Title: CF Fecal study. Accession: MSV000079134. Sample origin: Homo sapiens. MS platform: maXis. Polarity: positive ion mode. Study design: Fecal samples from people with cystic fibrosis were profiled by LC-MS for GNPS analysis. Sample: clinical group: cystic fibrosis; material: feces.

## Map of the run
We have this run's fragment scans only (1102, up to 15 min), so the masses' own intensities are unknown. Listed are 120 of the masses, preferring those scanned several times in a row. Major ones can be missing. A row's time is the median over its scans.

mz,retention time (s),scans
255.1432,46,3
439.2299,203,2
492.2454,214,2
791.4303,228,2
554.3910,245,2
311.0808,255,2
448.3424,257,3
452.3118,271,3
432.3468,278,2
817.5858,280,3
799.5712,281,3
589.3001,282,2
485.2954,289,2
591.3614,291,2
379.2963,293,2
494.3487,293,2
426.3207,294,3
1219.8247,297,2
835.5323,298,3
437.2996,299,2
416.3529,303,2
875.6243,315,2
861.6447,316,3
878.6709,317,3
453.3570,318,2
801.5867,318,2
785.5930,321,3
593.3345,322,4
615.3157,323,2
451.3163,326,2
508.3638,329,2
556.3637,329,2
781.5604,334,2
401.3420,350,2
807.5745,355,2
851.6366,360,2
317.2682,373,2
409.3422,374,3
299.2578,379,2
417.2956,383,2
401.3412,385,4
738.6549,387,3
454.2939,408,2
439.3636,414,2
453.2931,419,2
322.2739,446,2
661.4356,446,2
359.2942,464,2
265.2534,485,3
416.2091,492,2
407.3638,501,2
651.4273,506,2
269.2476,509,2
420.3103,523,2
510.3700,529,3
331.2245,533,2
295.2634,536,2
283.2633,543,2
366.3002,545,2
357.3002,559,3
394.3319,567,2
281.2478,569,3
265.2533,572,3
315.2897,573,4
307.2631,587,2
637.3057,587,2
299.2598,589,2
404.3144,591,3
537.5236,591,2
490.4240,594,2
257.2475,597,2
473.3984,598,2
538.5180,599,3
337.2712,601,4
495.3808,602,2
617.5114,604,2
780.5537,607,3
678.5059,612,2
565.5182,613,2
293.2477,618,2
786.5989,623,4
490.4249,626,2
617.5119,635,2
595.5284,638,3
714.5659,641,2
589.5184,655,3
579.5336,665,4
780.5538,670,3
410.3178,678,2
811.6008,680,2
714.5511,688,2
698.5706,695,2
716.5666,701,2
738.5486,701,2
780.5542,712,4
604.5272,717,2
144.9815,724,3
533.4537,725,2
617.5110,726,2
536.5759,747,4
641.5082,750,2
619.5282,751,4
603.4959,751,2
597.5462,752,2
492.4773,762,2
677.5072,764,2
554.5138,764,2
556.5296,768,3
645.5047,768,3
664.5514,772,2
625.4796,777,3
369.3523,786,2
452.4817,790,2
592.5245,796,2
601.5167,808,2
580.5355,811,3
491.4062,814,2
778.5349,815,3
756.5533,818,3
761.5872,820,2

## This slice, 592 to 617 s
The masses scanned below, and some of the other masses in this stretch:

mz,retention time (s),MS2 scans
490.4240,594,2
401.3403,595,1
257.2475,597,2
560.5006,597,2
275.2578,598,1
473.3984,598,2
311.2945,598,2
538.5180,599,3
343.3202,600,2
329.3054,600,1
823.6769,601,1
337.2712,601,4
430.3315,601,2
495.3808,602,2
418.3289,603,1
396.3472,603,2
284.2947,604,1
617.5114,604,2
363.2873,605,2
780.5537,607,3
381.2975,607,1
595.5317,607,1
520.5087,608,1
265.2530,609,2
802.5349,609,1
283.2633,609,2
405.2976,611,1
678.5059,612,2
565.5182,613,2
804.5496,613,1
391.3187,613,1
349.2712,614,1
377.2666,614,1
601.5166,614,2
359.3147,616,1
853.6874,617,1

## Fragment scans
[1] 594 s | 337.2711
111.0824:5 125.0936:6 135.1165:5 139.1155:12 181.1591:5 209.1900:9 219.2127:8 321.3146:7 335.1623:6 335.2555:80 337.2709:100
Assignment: By mass alone: 135.1165 C10H15+. Tentative formulas, best first: C19H38NaO3+, score 0.09.

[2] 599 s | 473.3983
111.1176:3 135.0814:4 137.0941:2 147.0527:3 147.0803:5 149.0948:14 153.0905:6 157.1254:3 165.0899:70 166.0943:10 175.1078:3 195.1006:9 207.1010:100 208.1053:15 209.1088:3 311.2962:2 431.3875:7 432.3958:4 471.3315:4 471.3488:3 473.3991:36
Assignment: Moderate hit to alpha-TOCHOPHERYL ACETATE, CC(=O)Oc1c(C)c(C)c2c(c1C)CCC(C)(CCCC(C)CCCC(C)CCCC(C)C)O2; C31H52O3 as [M+H]+. The formula is firmer than the structure. Chain isomers are possible. Compound class: Prenol lipids.
Peak assignments: 473.3991 C31H53O3+ precursor; 431.3875 C29H51O2+ loss of C2H2O; 207.1010 C12H15O3+; 165.0899 C10H13O2+; 153.0905 C9H13O2+; 149.0948 C10H13O+; 147.0803 C10H11O+

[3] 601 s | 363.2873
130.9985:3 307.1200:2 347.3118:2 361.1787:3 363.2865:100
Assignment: Tentative composition C23H39O3+. This scan alone may not settle the call.

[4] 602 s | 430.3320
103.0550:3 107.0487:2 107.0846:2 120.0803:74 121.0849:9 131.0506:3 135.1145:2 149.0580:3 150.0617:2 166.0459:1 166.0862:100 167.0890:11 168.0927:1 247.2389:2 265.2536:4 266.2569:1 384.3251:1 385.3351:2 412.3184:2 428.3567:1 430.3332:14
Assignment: Tentatively the lipid FA 18:1 amide of phenylalanine (C27H43NO3, [M+H]+). Estimated probability 0.52.
Peak assignments: 430.3332 C27H44NO3+ precursor; 166.0862 C9H12NO2+; 120.0803 C8H10N+

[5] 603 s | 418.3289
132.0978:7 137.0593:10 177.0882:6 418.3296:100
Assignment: The ion is C26H44NO3+. This scan alone may not settle the call.

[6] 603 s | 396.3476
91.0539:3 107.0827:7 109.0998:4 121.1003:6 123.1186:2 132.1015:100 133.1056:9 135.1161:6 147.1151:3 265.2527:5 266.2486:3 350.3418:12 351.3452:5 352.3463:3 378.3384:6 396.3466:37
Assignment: Tentatively the lipid FA 18:1 amide of leucine (C24H45NO3, [M+H]+). Estimated probability 0.65.
Peak assignments: 396.3466 C24H46NO3+ precursor; 350.3418 C23H44NO+ loss of CH2O2; 265.2527 C18H33O+; 135.1161 C10H15+; 132.1015 C6H14NO2+; 121.1003 C9H13+

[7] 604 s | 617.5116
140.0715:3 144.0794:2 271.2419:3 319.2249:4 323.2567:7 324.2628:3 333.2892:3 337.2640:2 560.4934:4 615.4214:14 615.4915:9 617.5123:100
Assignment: The ion is C37H70NaO5+. This scan alone may not settle the call.

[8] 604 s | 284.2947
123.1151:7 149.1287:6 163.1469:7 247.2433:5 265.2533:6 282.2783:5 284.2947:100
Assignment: The ion is C18H38NO+.

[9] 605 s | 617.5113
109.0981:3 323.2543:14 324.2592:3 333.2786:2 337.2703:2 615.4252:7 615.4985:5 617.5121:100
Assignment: The ion is C37H70NaO5+. Estimated probability 0.92.
Peak assignments: 617.5121 C37H70NaO5+ precursor; 337.2703 C19H38NaO3+; 333.2786 C22H37O2+; 323.2543 C18H36NaO3+

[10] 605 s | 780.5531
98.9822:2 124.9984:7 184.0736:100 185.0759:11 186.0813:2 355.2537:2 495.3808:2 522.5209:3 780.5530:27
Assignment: Lipid: PC 36:5 (C44H78NO8P, [M+H]+).
Peak assignments: 780.5530 C44H79NO8P+ precursor; 184.0736 C5H15NO4P+

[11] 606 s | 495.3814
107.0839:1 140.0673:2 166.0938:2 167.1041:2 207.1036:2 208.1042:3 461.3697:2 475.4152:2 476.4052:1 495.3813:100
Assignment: Comes out with scan 2, and the two masses fit one molecule, C31H52O3, as [M+H]+ there and [M+Na]+ here. That would make the ion C31H52NaO3+.

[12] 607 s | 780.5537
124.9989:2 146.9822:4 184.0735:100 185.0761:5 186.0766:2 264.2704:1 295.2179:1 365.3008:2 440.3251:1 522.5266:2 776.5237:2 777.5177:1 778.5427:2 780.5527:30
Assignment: Ion C44H79NO8P+, likely [M+H]+ of C44H78NO8P; structure open. Estimated probability 0.98. Class: Glycerophospholipids.
Peak assignments: 780.5527 C44H79NO8P+ precursor; 184.0735 C5H15NO4P+

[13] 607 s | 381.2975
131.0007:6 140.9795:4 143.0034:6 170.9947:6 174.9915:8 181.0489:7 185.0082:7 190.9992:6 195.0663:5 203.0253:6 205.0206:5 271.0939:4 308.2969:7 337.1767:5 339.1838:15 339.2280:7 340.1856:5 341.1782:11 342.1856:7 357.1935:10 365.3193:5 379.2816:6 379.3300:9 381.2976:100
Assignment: Tentative composition C21H42NaO4+. This scan alone may not settle the call.

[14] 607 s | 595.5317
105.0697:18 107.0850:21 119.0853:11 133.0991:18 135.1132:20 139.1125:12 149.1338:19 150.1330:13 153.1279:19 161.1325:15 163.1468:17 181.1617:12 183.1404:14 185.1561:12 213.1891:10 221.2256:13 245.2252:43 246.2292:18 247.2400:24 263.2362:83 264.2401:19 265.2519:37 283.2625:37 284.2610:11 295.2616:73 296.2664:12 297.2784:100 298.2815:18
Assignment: The ion is C37H71O5+. Estimated probability 0.96. Class: Fatty Acyls.
Peak assignments: 297.2784 C19H37O2+; 295.2616 C19H35O2+; 283.2625 C18H35O2+; 265.2519 C18H33O+; 263.2362 C18H31O+; 247.2400 C18H31+; 245.2252 C18H29+; 221.2256 C16H29+; 163.1468 C12H19+; 161.1325 C12H17+; 153.1279 C10H17O+; 119.0853 C9H11+; 107.0850 C8H11+; 105.0697 C8H9+

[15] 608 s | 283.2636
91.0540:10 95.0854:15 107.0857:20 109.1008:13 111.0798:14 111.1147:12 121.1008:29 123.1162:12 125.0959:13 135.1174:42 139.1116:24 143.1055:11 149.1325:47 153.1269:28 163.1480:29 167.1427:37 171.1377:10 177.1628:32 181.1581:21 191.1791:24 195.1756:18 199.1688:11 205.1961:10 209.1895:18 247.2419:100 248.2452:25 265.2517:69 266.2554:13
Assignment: The ion is C18H35O2+. Estimated probability 1.00.
Peak assignments: 265.2517 C18H33O+ loss of H2O; 247.2419 C18H31+ loss of 2 H2O; 209.1895 C14H25O+ loss of C4H10O; 199.1688 C12H23O2+ loss of C6H12; 181.1581 C12H21O+; 171.1377 C10H19O2+; 167.1427 C11H19O+; 153.1269 C10H17O+; 149.1325 C11H17+; 143.1055 C8H15O2+; 139.1116 C9H15O+; 135.1174 C10H15+; 125.0959 C8H13O+; 123.1162 C9H15+; 121.1008 C9H13+; 111.0798 C7H11O+; 109.1008 C8H13+; 107.0857 C8H11+; 95.0854 C7H11+; 91.0540 C7H7+

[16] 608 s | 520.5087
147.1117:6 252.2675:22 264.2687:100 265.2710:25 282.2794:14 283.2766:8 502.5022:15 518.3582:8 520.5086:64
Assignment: Cer 18:1;O2/16:0, C34H67NO3, [M+H-H2O]+; ceramide by its class-specific fragments.
Peak assignments: 520.5086 C34H66NO2+ precursor; 282.2794 C18H36NO+; 264.2687 C18H34N+; 252.2675 C17H34N+

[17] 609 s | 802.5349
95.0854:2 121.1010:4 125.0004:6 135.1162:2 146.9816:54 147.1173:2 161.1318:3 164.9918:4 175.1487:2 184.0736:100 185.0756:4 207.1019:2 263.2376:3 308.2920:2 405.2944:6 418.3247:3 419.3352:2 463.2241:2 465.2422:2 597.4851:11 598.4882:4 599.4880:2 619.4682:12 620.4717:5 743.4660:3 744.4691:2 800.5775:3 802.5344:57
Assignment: Elutes with scan 10, and the two masses fit one molecule, C44H78NO8P, as [M+H]+ there and [M+Na]+ here. That would make the ion C44H78NNaO8P+.
Peak assignments: 802.5344 C44H78NNaO8P+ precursor; 405.2944 C23H42NaO4+; 146.9816 C2H5NaO4P+

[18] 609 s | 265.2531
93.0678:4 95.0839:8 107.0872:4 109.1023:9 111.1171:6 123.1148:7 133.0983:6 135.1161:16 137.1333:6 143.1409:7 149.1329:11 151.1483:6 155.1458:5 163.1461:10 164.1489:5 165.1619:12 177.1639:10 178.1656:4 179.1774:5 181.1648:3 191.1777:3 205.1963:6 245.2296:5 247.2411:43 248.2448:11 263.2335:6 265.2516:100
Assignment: The ion is C18H33O+. This scan alone may not settle the call.

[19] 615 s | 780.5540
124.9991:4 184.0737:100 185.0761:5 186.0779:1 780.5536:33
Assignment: Ion C44H79NO8P+, likely [M+H]+ of C44H78NO8P; structure open. Estimated probability 1.00. Class: Glycerophospholipids.
Peak assignments: 780.5536 C44H79NO8P+ precursor; 184.0737 C5H15NO4P+; 124.9991 C2H6O4P+

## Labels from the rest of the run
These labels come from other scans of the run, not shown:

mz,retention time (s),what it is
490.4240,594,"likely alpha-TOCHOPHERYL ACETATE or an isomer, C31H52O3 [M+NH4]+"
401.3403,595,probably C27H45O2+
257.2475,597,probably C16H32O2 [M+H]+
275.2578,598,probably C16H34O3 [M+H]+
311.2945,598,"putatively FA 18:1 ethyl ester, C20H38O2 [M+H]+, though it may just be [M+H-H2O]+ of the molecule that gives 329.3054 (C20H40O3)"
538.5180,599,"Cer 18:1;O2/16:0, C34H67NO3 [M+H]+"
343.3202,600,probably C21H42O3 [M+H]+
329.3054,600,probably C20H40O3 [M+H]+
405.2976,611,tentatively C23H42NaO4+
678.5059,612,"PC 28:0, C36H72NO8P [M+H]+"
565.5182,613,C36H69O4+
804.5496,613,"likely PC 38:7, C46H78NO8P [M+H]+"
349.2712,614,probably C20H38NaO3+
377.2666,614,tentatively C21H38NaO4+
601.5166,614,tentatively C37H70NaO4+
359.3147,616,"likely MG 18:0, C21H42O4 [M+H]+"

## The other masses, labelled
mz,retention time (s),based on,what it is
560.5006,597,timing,probably [M+Na]+ of the molecule that gives 538.5180 (Cer 18:1;O2/16:0)
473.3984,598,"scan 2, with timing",probably [M+H]+ of the molecule that gives 490.4240 (likely alpha-TOCHOPHERYL ACETATE or an isomer)
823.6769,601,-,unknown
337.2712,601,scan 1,unknown
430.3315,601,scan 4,"tentatively FA 18:1 amide of phenylalanine, C27H43NO3 [M+H]+"
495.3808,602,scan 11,tentatively C31H52NaO3+
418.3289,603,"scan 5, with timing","probably C26H44NO3+, though it may just be [M+Na]+ of the molecule that gives 396.3472 (tentatively FA 18:1 amide of leucine)"
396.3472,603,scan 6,"tentatively FA 18:1 amide of leucine, C24H45NO3 [M+H]+"
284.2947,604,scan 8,probably C18H38NO+
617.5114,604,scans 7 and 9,probably C37H70NaO5+
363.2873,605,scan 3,tentatively C23H39O3+
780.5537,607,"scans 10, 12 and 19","PC 36:5, C44H78NO8P [M+H]+"
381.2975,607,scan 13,tentatively C21H42NaO4+
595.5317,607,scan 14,C37H71O5+
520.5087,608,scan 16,"Cer 18:1;O2/16:0, C34H67NO3 [M+H-H2O]+"
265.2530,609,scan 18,probably C18H33O+
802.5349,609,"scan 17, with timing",probably [M+Na]+ of the molecule that gives 780.5537 (PC 36:5)
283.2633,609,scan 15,C18H35O2+
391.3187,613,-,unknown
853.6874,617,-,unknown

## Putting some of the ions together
- At 594 s, 2 masses probably come from one molecule, likely alpha-TOCHOPHERYL ACETATE or an isomer (C31H52O3): 490.4240 [M+NH4]+ and 473.3984 [M+H]+.
- At 599 s, 2 masses probably come from one molecule, Cer 18:1;O2/16:0 (C34H67NO3): 538.5180 [M+H]+ and 560.5006 [M+Na]+.
- At 607 s, 2 masses probably come from one molecule, PC 36:5 (C44H78NO8P): 780.5537 [M+H]+ and 802.5349 [M+Na]+.